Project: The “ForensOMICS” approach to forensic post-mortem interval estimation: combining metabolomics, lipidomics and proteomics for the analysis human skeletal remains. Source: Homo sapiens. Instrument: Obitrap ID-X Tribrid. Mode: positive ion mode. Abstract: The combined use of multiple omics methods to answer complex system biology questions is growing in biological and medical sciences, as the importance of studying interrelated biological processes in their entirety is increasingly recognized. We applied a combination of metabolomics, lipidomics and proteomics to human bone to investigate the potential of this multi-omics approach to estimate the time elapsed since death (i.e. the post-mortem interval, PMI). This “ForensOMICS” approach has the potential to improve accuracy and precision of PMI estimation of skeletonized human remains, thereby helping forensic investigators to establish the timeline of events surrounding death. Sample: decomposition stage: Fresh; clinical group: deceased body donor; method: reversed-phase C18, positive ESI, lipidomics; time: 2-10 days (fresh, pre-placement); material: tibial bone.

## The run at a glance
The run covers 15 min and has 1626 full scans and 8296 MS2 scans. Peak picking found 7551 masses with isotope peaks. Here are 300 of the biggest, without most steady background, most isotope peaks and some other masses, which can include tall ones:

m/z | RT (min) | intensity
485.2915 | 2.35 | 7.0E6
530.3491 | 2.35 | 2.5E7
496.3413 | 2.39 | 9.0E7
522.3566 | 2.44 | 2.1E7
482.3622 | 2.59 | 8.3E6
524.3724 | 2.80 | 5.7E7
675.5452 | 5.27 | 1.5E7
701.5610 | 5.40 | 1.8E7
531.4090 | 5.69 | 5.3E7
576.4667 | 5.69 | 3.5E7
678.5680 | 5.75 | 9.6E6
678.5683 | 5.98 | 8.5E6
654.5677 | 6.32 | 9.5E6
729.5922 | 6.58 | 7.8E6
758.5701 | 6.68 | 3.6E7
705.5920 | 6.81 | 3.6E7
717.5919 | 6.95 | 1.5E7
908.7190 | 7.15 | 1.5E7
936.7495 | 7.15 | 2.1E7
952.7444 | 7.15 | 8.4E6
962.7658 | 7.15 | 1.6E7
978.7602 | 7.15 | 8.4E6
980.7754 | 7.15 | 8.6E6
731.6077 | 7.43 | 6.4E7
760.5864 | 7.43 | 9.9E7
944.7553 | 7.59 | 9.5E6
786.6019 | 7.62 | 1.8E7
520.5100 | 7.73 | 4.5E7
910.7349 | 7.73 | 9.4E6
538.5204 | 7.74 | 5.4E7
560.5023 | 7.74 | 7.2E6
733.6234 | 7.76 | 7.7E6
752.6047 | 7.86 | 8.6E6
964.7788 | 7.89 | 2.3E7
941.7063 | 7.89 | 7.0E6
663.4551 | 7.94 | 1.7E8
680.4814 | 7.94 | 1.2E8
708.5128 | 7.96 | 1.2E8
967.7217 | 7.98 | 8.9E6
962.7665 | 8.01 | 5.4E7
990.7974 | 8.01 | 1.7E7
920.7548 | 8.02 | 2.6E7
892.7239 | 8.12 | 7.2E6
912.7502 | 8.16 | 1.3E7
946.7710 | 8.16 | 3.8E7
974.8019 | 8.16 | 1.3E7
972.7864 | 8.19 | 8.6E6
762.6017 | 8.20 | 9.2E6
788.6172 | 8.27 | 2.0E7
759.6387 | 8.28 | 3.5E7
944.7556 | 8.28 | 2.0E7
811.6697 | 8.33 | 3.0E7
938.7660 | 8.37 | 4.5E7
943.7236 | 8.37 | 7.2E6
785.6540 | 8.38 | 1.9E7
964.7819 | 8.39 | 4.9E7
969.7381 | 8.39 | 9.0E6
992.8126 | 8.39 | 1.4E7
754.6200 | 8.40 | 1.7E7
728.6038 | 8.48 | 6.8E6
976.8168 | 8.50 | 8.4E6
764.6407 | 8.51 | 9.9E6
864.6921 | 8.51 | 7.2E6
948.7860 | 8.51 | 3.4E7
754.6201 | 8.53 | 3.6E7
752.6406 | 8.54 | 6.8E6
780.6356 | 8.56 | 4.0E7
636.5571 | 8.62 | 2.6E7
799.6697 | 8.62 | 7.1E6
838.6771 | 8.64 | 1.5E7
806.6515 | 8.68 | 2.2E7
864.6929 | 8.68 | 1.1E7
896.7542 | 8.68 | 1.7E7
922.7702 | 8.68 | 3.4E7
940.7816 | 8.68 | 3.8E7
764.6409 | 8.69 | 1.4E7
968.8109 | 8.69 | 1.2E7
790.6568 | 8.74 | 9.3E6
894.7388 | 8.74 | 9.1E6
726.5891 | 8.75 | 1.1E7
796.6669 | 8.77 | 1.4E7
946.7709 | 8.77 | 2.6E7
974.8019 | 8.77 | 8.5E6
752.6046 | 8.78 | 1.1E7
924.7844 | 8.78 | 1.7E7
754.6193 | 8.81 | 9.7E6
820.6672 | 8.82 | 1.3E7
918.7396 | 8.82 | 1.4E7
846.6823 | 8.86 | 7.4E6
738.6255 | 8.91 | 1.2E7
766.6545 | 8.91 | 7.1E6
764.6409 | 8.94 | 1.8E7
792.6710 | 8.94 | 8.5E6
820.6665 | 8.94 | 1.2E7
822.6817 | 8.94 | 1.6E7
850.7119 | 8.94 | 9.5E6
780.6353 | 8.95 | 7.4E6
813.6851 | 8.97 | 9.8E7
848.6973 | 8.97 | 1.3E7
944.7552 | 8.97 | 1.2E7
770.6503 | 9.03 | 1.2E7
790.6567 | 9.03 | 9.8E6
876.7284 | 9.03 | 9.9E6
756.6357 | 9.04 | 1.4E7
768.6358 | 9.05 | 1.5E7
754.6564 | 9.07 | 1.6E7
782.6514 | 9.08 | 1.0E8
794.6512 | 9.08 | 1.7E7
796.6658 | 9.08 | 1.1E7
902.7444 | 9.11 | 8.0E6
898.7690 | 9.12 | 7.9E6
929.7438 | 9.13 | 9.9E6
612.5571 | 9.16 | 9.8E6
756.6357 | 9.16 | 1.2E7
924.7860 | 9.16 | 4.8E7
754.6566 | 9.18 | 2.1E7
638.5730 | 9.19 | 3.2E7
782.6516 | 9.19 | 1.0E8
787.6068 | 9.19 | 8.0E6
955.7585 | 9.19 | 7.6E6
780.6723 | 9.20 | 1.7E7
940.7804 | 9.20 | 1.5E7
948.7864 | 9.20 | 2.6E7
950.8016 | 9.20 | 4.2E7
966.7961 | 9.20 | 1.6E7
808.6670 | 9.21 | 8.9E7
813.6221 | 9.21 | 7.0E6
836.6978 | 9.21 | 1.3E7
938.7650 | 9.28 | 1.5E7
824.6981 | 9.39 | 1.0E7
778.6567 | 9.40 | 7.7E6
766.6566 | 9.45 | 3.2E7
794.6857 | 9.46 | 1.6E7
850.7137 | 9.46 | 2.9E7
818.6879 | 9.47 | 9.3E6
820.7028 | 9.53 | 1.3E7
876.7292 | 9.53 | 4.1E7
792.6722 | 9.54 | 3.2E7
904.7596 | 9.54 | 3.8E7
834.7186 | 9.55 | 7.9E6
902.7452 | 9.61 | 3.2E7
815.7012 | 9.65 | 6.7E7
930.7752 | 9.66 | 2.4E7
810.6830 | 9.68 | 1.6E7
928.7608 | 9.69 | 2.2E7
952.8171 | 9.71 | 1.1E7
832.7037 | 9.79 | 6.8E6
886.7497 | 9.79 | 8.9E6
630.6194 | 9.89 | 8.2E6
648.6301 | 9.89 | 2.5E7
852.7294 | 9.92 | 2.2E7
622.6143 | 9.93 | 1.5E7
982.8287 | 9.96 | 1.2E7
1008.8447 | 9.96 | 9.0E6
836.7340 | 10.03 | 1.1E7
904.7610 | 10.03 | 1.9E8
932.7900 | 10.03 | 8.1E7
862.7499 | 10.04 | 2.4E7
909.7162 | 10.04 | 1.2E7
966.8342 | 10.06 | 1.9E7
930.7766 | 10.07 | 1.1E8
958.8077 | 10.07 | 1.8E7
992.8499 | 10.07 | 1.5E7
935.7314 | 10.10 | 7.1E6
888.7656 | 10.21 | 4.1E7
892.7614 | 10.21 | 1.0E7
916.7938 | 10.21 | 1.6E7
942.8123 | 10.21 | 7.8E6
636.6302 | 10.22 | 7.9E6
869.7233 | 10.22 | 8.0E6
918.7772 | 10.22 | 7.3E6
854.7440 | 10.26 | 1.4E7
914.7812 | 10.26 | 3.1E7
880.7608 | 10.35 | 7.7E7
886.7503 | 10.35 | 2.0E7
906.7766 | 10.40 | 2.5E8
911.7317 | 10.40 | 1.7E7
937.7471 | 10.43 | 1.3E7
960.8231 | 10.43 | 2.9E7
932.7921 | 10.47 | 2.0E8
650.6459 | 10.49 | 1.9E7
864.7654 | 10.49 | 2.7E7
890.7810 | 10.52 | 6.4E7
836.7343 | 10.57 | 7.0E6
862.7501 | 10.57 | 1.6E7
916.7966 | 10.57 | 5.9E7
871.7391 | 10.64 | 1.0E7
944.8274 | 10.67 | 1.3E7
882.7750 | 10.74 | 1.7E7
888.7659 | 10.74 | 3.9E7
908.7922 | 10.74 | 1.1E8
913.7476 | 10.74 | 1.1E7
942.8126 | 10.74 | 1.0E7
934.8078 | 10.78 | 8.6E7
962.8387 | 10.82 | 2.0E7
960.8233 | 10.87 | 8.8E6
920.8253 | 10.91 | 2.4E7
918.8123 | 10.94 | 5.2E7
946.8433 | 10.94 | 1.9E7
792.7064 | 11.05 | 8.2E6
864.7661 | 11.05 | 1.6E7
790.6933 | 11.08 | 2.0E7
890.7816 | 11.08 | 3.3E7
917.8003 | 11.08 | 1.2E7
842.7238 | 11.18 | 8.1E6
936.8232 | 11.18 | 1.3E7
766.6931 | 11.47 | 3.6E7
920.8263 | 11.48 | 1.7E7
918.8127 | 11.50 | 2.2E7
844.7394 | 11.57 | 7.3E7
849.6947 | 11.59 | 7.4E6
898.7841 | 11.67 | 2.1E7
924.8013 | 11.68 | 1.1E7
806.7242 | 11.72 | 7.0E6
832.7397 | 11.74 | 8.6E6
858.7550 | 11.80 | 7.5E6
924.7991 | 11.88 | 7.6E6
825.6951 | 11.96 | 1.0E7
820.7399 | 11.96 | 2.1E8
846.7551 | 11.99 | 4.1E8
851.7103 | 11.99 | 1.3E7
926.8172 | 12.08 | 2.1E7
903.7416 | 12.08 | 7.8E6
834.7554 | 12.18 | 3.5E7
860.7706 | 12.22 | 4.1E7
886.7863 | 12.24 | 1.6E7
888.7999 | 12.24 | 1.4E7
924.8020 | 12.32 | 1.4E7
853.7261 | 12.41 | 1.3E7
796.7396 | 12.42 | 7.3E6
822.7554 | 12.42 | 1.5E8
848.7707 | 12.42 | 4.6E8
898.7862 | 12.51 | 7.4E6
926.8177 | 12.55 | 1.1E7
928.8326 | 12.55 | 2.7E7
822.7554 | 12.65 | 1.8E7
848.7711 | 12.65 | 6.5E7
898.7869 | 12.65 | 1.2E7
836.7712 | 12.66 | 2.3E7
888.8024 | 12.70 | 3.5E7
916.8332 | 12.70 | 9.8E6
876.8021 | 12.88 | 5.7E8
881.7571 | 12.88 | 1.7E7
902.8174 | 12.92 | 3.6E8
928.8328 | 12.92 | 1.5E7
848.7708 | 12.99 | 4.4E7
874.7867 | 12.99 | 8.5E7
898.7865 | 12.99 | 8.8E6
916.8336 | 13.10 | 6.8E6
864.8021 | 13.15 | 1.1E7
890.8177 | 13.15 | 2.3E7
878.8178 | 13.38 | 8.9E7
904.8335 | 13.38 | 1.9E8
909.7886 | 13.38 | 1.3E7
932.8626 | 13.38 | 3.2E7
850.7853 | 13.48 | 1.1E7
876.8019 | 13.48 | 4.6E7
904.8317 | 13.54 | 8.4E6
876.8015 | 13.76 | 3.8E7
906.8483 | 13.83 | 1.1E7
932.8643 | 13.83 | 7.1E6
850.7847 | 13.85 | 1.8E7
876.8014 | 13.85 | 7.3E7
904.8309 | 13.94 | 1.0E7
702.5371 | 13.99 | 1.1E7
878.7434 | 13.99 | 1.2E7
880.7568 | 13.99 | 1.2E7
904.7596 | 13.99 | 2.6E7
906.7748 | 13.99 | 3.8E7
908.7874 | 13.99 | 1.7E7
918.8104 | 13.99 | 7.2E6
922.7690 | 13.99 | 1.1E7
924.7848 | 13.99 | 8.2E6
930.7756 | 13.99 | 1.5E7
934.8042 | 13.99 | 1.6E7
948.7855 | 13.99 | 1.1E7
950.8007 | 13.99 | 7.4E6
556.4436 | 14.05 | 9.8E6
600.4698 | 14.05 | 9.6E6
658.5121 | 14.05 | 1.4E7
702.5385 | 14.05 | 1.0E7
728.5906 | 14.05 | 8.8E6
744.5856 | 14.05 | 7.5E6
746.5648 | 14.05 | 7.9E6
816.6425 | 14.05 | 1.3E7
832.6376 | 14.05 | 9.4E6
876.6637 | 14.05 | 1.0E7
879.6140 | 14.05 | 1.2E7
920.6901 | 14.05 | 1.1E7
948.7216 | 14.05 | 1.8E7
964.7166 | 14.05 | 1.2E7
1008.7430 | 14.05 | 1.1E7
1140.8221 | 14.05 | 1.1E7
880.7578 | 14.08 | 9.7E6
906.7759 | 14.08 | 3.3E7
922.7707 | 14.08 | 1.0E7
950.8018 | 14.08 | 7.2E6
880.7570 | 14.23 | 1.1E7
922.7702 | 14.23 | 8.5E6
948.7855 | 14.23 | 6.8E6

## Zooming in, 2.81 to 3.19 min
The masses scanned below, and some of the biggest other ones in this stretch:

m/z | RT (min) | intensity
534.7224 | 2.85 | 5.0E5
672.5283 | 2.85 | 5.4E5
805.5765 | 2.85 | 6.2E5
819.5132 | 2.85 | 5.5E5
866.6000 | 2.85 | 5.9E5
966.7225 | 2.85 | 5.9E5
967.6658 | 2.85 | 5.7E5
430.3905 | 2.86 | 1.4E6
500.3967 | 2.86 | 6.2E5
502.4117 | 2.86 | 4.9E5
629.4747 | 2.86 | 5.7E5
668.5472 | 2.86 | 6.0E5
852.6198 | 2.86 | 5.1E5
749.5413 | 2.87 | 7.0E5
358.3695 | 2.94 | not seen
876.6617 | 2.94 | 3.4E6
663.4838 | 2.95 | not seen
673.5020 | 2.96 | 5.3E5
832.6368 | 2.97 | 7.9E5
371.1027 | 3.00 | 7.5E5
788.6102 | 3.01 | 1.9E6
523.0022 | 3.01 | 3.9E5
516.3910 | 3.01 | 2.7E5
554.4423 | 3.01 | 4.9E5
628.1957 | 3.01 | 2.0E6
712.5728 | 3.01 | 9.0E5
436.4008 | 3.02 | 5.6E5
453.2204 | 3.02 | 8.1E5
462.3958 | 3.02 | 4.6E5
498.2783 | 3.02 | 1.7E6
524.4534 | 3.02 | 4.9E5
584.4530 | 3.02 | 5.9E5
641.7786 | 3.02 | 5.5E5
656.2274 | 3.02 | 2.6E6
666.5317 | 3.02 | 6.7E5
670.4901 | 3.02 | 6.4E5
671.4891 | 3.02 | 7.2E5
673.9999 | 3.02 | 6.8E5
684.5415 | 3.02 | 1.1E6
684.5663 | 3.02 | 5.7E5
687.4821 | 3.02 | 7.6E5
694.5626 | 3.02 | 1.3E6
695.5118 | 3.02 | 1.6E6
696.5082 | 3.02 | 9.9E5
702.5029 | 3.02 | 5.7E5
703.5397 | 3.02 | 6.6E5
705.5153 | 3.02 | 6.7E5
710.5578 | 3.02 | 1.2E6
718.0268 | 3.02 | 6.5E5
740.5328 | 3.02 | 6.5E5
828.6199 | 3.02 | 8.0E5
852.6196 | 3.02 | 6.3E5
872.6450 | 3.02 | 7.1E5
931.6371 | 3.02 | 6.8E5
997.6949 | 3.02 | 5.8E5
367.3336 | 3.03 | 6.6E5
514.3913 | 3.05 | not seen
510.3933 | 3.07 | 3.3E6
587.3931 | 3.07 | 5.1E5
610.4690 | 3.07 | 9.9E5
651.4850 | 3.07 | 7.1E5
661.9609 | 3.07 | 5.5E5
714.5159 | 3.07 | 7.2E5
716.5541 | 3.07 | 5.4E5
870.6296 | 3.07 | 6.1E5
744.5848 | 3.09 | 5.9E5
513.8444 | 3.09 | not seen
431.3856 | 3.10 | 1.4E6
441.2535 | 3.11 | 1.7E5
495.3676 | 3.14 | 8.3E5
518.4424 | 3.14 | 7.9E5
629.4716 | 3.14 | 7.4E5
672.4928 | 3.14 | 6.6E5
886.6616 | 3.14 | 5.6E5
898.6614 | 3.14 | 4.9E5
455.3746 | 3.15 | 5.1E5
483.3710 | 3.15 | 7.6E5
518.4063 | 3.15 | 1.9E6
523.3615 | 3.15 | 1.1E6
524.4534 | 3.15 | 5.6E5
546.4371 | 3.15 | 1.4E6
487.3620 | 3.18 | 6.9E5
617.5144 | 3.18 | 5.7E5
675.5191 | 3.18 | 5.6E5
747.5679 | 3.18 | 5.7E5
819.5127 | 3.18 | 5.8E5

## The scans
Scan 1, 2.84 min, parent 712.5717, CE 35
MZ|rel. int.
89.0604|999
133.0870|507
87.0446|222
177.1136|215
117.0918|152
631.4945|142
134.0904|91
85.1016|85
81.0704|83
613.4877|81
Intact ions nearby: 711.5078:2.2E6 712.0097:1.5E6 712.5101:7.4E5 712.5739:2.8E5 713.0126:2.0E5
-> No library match. Formula: undetermined. Small ions: 89.0604 C4H9O2+, 87.0446 C4H7O2+, 85.1016 C6H13+, 81.0704 C6H9+. The spectrum may be mixed.

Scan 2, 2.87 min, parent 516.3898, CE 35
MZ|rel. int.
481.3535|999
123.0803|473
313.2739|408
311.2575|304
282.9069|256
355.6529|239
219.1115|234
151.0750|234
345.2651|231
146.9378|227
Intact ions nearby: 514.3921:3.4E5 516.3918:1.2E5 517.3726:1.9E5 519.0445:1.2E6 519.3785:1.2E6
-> Best ion formula, uncertain: C28H54NO7+.
Peak formulas, by exact mass: 481.3535 C28H49O6+ (H2O + NH3 lost); 345.2651 C19H37O5+; 313.2739 C19H37O3+; 311.2575 C19H35O3+; 151.0750 C9H11O2+; 123.0803 C8H11O+

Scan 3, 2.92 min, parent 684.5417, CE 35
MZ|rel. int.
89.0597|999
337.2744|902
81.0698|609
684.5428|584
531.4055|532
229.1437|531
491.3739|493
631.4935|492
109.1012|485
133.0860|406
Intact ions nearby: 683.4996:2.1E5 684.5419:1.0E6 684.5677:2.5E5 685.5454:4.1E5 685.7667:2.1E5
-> Best ion formula, uncertain: C39H74NO8+. Confidence 0.65.
Peak formulas, by exact mass: 684.5428 C39H74NO8+ precursor; 631.4935 C39H67O6+ (2 H2O + NH3 lost); 337.2744 C21H37O3+; 229.1437 C12H21O4+; 109.1012 C8H13+; 81.0698 C6H9+

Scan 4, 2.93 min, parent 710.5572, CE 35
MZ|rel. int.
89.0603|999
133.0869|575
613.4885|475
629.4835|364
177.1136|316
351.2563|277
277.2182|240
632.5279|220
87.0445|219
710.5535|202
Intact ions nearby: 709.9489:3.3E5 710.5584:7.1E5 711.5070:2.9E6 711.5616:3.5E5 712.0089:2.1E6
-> Best ion formula, uncertain: C41H76NO8+. This scan alone may not settle the call. Confidence 0.70. The spectrum may be mixed.
Peak formulas, by exact mass: 710.5535 C41H76NO8+ precursor; 351.2563 C24H33NO+•; 87.0445 C4H7O2+

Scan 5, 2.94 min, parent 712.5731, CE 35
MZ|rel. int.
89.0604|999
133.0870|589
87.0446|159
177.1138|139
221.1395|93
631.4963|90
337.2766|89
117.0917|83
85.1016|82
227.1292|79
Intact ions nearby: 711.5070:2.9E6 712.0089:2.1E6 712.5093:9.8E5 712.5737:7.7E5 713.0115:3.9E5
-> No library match. Formula: undetermined. Small ions: 117.0917 C6H13O2+, 89.0604 C4H9O2+, 87.0446 C4H7O2+, 85.1016 C6H13+. The spectrum may be mixed.

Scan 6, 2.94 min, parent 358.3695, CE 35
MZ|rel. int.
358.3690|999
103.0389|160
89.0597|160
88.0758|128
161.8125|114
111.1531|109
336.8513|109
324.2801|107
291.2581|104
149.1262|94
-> Best ion formula, uncertain: C22H48NO2+. This scan alone may not settle the call.

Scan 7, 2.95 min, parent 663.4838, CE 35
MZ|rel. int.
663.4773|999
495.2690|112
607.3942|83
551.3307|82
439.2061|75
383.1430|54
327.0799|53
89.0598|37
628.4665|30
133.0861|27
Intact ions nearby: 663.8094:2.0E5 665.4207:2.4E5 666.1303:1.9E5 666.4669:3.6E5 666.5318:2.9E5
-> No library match. Formula: undetermined. Small ions: 89.0598 C4H9O2+.

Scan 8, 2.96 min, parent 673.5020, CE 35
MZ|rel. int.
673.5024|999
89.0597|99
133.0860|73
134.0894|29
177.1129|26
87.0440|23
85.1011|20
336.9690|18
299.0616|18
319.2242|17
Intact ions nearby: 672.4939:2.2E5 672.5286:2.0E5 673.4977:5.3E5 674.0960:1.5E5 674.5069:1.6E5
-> C39H70NaO7+; most likely C39H70O7 as [M+Na]+. No structure assigned. This ion alone may not settle the call. Confidence 0.80.
Peak formulas, by exact mass: 673.5024 C39H70NaO7+ precursor; 319.2242 C18H32NaO3+; 87.0440 C4H7O2+; 85.1011 C6H13+

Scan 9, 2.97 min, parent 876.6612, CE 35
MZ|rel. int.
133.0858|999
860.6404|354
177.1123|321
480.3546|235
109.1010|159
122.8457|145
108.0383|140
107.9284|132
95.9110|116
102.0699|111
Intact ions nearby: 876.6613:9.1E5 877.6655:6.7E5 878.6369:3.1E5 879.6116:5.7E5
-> The ion is C44H94NO15+. This scan alone may not settle the call. Confidence 0.91.
Peak formulas, by exact mass: 480.3546 C24H50NO8+; 177.1123 C8H17O4+; 109.1010 C8H13+

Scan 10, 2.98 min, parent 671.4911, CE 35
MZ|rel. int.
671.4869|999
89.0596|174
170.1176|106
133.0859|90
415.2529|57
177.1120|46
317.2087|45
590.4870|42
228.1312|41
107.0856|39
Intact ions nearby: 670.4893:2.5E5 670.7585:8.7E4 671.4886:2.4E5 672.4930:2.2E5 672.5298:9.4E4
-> C37H68NO9+; most likely C37H67NO9 as [M+H]+. No structure assigned. Confidence 0.92. Class: Glycerolipids. The selected precursor is its M+1 isotope peak.

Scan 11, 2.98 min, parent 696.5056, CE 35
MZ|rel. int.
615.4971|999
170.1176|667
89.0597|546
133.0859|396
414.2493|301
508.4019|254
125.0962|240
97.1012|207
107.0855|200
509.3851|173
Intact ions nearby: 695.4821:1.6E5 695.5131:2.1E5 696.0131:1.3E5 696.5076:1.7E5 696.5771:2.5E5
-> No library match. Ranked ion formulas (unconfirmed): C39H70NO9+, score 0.83. If right, neutral C39H69NO9, [M+H]+. Under C39H70NO9+: fragments: 509.3851 C30H53O6+, 508.4019 C30H54NO5+, 414.2493 C21H36NO7+, 170.1176 C9H16NO2+, 125.0962 C8H13O+, 107.0855 C8H11+, 97.1012 C7H13+. The spectrum may be mixed.

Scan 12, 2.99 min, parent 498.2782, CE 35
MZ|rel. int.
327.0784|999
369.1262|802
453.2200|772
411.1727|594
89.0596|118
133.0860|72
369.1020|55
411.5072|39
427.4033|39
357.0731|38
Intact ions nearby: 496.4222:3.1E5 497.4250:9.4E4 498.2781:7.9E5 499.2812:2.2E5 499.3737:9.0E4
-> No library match. Ranked ion formulas (unconfirmed): C29H41NO4P+, score 0.13. Precursor loses C2H7N to 453.2200. Small ions: 89.0596 C4H9O2+.

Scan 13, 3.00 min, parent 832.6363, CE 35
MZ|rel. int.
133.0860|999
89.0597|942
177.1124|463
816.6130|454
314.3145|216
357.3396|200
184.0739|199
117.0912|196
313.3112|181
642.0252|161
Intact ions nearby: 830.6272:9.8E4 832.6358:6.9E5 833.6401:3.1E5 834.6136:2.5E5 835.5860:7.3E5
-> Best ion formula, uncertain: C42H90NO14+. Confidence 0.83.
Peak formulas, by exact mass: 357.3396 C25H43N+•; 313.3112 C20H41O2+; 177.1124 C8H17O4+; 117.0912 C6H13O2+; 89.0597 C4H9O2+

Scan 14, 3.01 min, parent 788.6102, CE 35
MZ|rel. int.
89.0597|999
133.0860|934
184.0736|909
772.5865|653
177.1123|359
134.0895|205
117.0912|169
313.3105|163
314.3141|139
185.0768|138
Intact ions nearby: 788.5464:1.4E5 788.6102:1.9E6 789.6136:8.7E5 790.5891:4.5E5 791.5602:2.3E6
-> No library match. Formula: undetermined. Small ions: 117.0912 C6H13O2+, 89.0597 C4H9O2+.

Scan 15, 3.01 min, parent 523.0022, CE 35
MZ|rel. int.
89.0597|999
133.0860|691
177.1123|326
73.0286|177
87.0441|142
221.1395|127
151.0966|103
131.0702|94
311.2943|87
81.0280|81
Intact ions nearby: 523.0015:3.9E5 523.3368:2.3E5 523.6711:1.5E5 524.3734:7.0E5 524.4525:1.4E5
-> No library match. Formula: undetermined. Small ions: 151.0966 C6H15O4+, 131.0702 C6H11O3+, 89.0597 C4H9O2+, 87.0441 C4H7O2+, 73.0286 C3H5O2+.

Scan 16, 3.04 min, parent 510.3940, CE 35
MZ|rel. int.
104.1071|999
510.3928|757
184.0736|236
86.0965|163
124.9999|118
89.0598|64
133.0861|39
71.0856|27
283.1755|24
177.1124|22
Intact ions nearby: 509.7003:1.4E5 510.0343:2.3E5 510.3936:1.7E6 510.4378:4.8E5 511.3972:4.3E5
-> Probably LPC O-18:0, C26H56NO6P, as [M+H]+. Confidence 0.76.
Peak formulas, by exact mass: 510.3928 C26H57NO6P+ precursor; 184.0736 C5H15NO4P+; 124.9999 C2H6O4P+; 104.1071 C5H14NO+; 86.0965 C5H12N+

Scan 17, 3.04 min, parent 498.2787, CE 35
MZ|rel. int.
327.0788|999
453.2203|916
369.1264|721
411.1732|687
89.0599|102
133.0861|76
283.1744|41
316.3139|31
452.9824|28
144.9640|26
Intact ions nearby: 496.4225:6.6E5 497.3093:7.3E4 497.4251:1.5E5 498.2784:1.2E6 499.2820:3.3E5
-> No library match. Ranked ion formulas (unconfirmed): C28H40N3O3S+, score 0.14. Precursor loses C2H7N to 453.2203. Small ions: 89.0599 C4H9O2+.

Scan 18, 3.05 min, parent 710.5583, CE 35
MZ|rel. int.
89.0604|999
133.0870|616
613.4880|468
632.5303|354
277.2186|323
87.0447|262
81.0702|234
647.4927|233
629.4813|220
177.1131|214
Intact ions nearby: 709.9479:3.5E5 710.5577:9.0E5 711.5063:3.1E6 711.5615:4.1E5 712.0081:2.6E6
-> Best ion formula, uncertain: C41H76NO8+. This scan alone may not settle the call.

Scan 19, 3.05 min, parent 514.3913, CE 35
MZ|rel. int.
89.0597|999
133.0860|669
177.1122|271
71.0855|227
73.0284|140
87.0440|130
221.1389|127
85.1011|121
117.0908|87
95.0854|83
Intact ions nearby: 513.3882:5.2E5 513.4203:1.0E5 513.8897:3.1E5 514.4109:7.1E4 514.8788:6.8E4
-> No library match. Formula: undetermined. Small ions: 117.0908 C6H13O2+, 95.0854 C7H11+, 89.0597 C4H9O2+, 87.0440 C4H7O2+, 85.1011 C6H13+, 73.0284 C3H5O2+, 71.0855 C5H11+.

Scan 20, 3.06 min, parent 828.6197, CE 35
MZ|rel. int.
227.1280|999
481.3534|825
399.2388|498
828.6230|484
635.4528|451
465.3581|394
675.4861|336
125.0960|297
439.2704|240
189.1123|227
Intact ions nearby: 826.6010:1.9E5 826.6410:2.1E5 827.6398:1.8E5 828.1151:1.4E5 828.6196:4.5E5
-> Best ion formula, uncertain: C46H86NO11+.
Peak formulas, by exact mass: 828.6230 C46H86NO11+ precursor; 481.3534 C28H49O6+; 465.3581 C28H49O5+; 439.2704 C24H39O7+; 399.2388 C21H35O7+; 227.1280 C12H19O4+; 189.1123 C9H17O4+; 125.0960 C8H13O+

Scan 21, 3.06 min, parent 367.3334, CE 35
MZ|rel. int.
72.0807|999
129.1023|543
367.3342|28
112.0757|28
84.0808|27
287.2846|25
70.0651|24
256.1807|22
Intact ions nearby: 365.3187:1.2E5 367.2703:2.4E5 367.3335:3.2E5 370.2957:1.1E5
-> C22H43N2O2+; most likely C22H42N2O2 as [M+H]+. No structure assigned. Confidence 0.73.
Chance of each structure for C22H42N2O2 [M+H]+: CCCCCCCCCCCCCCCC(=O)NCC(=O)N1CCCC1 (in silico) (14%); other (86%)
Peak formulas, by exact mass: 367.3342 C22H43N2O2+ precursor; 129.1023 C6H13N2O+; 72.0807 C4H10N+

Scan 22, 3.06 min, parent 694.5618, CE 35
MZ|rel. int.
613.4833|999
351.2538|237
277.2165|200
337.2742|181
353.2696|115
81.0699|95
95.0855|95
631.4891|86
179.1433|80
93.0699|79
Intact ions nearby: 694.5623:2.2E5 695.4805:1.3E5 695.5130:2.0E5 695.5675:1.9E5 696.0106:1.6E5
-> Best ion formula, uncertain: C41H76NO7+. Confidence 0.62.
Peak formulas, by exact mass: 613.4833 C39H65O5+; 353.2696 C21H37O4+; 351.2538 C21H35O4+; 337.2742 C21H37O3+; 277.2165 C18H29O2+; 179.1433 C12H19O+; 95.0855 C7H11+; 93.0699 C7H9+; 81.0699 C6H9+

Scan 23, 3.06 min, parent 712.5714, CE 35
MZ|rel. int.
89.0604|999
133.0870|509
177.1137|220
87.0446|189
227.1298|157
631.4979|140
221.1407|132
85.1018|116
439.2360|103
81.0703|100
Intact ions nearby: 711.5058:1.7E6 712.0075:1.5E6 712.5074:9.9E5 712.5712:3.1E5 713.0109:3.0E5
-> Best ion formula, uncertain: C41H78NO8+. This scan alone may not settle the call. Confidence 0.74. The spectrum may be mixed.
Peak formulas, by exact mass: 227.1298 C15H17NO+•; 87.0446 C4H7O2+; 85.1018 C6H13+; 81.0703 C6H9+

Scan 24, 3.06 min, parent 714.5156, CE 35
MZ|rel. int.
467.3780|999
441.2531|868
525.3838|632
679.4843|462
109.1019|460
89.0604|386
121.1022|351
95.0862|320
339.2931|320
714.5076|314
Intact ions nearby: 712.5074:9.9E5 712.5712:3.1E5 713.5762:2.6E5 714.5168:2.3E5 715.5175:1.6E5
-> Best ion formula, uncertain: C39H72NO10+. The call may need more than this one scan.

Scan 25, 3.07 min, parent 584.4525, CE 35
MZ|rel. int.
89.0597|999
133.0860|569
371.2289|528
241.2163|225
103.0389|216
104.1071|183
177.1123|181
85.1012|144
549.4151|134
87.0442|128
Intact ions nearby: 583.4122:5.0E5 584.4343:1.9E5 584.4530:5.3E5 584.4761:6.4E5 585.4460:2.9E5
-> Best ion formula, uncertain: C33H62NO7+. The call may need more than this one scan. Confidence 0.77. The spectrum may be mixed.
Peak formulas, by exact mass: 549.4151 C33H57O6+ (H2O + NH3 lost); 371.2289 C19H33NO6+•; 241.2163 C15H29O2+; 103.0389 C4H7O3+; 87.0442 C4H7O2+; 85.1012 C6H13+

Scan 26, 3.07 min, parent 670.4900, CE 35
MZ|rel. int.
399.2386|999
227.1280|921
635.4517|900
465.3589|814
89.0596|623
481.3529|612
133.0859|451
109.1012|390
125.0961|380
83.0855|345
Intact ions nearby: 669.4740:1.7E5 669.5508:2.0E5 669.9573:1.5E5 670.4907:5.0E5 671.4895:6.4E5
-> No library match. Formula: undetermined. Precursor loses H2O + NH3 to 635.4517. Small ions: 125.0961 C8H13O+, 109.1012 C8H13+, 89.0596 C4H9O2+, 83.0855 C6H11+.

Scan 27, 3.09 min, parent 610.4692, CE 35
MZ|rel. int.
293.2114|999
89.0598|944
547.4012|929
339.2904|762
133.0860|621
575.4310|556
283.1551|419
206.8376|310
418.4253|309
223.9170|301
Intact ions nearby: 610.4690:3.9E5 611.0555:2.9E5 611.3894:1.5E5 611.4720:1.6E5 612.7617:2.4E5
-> Best ion formula, uncertain: C35H64NO7+. Confidence 0.66.
Chance of each structure for C35H60O7 [M+NH4]+: CCCCCCCCCCCCC(O)C1CCC(C(O)CCCCCC(=O)CC2CCC(CC3=CC(C)OC3=O)O2)O1 (10%); CCCCCCCCCCCCC(O)C1CCC(C(O)CCCCC(=O)CC2CCCC(CC3=CC(C)OC3=O)O2)O1 (8%); CCCCCCCCCCCCC(O)C1CCC(C(O)CCCCCC(=O)C=CCCC(O)CC2=CC(C)OC2=O)O1 (4%); CCCCCCCCC(O)C1CCC(C2CCC(C(O)CCCCC(=O)CCCCCCCC3=CC(C)OC3=O)O2)O1 (4%); other (74%)
Peak formulas, by exact mass: 575.4310 C35H59O6+ (H2O + NH3 lost); 547.4012 C33H55O6+; 339.2904 C21H39O3+; 293.2114 C18H29O3+; 283.1551 C15H23O5+

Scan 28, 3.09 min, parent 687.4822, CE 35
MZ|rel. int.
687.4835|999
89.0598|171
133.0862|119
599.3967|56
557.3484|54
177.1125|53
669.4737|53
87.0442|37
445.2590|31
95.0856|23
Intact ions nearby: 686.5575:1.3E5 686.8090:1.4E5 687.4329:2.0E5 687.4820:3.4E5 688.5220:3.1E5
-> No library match. Formula: undetermined. Small ions: 95.0856 C7H11+, 89.0598 C4H9O2+, 87.0442 C4H7O2+.

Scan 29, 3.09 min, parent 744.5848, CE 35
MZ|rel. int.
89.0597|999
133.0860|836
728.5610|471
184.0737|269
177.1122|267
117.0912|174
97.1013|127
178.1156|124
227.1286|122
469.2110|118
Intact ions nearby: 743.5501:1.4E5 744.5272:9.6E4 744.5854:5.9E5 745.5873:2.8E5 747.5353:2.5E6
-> Tentatively CCCCCCCCCCCCCCCCOCCOCCOCCOCCOCCOCCOCCOCCOCCOCCOCCO or a related isomer (C38H78O12, [M+NH4]+). Confidence 0.52.
Chance of each structure for C38H78O12 [M+NH4]+: CCCCCCCCCCCCCCCCOCCOCCOCCOCCOCCOCCOCCOCCOCCOCCOCCO (30%); other (70%)
Peak formulas, by exact mass: 227.1286 C12H19O4+; 177.1122 C8H17O4+; 117.0912 C6H13O2+; 97.1013 C7H13+; 89.0597 C4H9O2+

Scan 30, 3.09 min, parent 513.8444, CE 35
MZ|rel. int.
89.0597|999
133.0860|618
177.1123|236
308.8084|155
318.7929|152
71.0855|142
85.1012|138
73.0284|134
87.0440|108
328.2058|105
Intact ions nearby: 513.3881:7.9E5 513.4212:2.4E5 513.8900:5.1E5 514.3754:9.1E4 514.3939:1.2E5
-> Likely inorganic or metal-containing ion. This scan alone may not settle the call. Confidence 0.65.

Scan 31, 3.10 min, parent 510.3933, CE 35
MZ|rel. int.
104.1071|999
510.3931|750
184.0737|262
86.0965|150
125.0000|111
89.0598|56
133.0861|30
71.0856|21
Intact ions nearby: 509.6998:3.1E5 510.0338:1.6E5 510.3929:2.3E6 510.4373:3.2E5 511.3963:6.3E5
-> Probably LPC O-18:0, C26H56NO6P, as [M+H]+. Confidence 0.76.
Peak formulas, by exact mass: 510.3931 C26H57NO6P+ precursor; 184.0737 C5H15NO4P+; 125.0000 C2H6O4P+; 104.1071 C5H14NO+; 86.0965 C5H12N+

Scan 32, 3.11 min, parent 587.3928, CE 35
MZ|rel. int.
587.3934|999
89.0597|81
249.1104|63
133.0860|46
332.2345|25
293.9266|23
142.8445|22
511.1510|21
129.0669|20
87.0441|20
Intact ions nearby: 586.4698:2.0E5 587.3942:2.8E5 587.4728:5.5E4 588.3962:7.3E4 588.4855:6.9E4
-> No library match. Ranked ion formulas (unconfirmed): C33H56NaO7+, score 0.80. If right, neutral C33H56O7, [M+Na]+. Under C33H56NaO7+: fragments: 249.1104 C12H18NaO4+, 87.0441 C4H7O2+.

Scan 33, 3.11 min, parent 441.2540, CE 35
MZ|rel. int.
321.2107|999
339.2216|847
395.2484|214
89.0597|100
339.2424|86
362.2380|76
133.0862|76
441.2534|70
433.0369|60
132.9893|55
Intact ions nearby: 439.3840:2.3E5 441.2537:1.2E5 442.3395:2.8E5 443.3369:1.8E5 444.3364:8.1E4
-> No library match. Ranked ion formulas (unconfirmed): C21H37N4O4S+, score 0.30. Precursor loses CH2O2 to 395.2484. Small ions: 89.0597 C4H9O2+.

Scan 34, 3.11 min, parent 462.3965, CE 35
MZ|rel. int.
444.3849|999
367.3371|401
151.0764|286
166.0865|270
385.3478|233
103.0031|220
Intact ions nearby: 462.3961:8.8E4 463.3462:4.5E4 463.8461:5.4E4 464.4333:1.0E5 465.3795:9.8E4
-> Best ion formula, uncertain: C29H52NO3+. This scan alone may not settle the call. Confidence 0.74.
Peak formulas, by exact mass: 444.3849 C29H50NO2+ (H2O lost); 385.3478 C27H45O+ (C2H7NO2 lost); 367.3371 C27H43+; 166.0865 C9H12NO2+

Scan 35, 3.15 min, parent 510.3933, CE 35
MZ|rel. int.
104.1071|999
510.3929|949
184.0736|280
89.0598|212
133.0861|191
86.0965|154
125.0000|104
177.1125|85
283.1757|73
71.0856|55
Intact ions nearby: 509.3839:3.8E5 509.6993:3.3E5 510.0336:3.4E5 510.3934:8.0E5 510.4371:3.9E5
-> C26H57NO6P+; most likely C26H56NO6P as [M+H]+. No structure assigned. Confidence 0.93. Class: Glycerophospholipids. The spectrum may be mixed.
Peak formulas, by exact mass: 510.3929 C26H57NO6P+ precursor; 184.0736 C5H15NO4P+; 125.0000 C2H6O4P+; 104.1071 C5H14NO+; 86.0965 C5H12N+; 71.0856 C5H11+

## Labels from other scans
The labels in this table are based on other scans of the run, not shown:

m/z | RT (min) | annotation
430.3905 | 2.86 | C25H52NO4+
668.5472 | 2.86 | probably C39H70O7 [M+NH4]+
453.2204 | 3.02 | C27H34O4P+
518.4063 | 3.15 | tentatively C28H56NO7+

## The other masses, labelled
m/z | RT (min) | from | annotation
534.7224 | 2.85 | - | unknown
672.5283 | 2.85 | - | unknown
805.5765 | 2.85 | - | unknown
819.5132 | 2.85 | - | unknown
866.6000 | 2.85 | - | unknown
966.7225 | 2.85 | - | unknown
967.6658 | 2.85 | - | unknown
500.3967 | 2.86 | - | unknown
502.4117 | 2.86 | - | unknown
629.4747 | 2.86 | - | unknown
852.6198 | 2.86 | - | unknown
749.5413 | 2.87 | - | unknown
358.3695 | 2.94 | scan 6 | tentatively C22H48NO2+ (not in the survey scan, so doubtful)
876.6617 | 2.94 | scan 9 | probably C44H94NO15+
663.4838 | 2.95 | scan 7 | unknown
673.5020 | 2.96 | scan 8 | probably C39H70O7 [M+Na]+
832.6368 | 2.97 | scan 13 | tentatively C42H90NO14+
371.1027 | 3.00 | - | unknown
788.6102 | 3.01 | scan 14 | unknown
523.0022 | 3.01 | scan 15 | unknown
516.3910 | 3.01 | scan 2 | tentatively C28H54NO7+
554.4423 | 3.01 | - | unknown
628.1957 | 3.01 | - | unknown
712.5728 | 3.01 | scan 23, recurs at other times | tentatively C41H78NO8+ (the spectrum may be mixed) (perhaps background, or a peak's tail)
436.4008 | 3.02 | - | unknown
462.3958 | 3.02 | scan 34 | tentatively C29H52NO3+
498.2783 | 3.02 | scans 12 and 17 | unknown
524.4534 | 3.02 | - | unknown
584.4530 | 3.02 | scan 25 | tentatively C33H62NO7+ (the spectrum may be mixed)
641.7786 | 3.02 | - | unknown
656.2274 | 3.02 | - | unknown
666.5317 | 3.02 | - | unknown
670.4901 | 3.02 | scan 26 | unknown
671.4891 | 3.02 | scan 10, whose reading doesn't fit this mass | unknown
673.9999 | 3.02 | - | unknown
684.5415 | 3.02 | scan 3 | tentatively C39H74NO8+
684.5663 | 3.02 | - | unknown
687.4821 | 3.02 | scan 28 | unknown
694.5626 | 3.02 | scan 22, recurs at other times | tentatively C41H76NO7+ (perhaps background, or a peak's tail)
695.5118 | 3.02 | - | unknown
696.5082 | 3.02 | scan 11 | unknown
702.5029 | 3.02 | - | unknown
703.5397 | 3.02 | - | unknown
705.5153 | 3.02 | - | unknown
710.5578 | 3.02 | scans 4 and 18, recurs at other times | tentatively C41H76NO8+ (the spectrum may be mixed) (perhaps background, or a peak's tail)
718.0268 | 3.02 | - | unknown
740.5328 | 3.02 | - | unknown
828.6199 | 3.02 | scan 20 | tentatively C46H86NO11+
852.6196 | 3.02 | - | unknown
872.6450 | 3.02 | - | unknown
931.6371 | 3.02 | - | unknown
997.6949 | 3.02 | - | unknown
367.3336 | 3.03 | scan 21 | probably C22H42N2O2 [M+H]+
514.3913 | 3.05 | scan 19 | unknown
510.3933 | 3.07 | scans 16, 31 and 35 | likely LPC O-18:0, C26H56NO6P [M+H]+
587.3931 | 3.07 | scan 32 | unknown
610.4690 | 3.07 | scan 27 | tentatively C35H64NO7+
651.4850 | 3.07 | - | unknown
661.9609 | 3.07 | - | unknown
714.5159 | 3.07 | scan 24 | tentatively C39H72NO10+
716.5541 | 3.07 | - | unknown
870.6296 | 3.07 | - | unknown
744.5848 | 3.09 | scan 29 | tentatively CCCCCCCCCCCCCCCCOCCOCCOCCOCCOCCOCCOCCOCCOCCOCCOCCO or an isomer, C38H78O12 [M+NH4]+, usually a lab contaminant
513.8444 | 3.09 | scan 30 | probably an inorganic or metal-containing ion (not in the survey scan, so doubtful)
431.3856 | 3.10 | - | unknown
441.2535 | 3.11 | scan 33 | unknown
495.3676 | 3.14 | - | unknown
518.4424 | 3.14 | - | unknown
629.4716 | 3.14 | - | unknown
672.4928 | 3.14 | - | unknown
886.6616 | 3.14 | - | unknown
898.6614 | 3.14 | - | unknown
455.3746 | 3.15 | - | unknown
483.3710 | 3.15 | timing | probably [M+H-H2O]+ of the molecule that gives 518.4063 (tentatively C28H52O7)
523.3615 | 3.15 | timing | probably [M+Na]+ of the molecule that gives 518.4063 (tentatively C28H52O7)
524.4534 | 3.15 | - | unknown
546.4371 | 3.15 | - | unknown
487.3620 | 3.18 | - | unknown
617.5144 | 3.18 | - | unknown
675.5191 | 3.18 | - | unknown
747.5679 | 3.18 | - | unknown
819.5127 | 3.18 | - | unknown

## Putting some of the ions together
- At 3.15 min, 3 masses probably come from one molecule, C28H52O7: 518.4063 [M+NH4]+, 523.3615 [M+Na]+ and 483.3710 [M+H-H2O]+.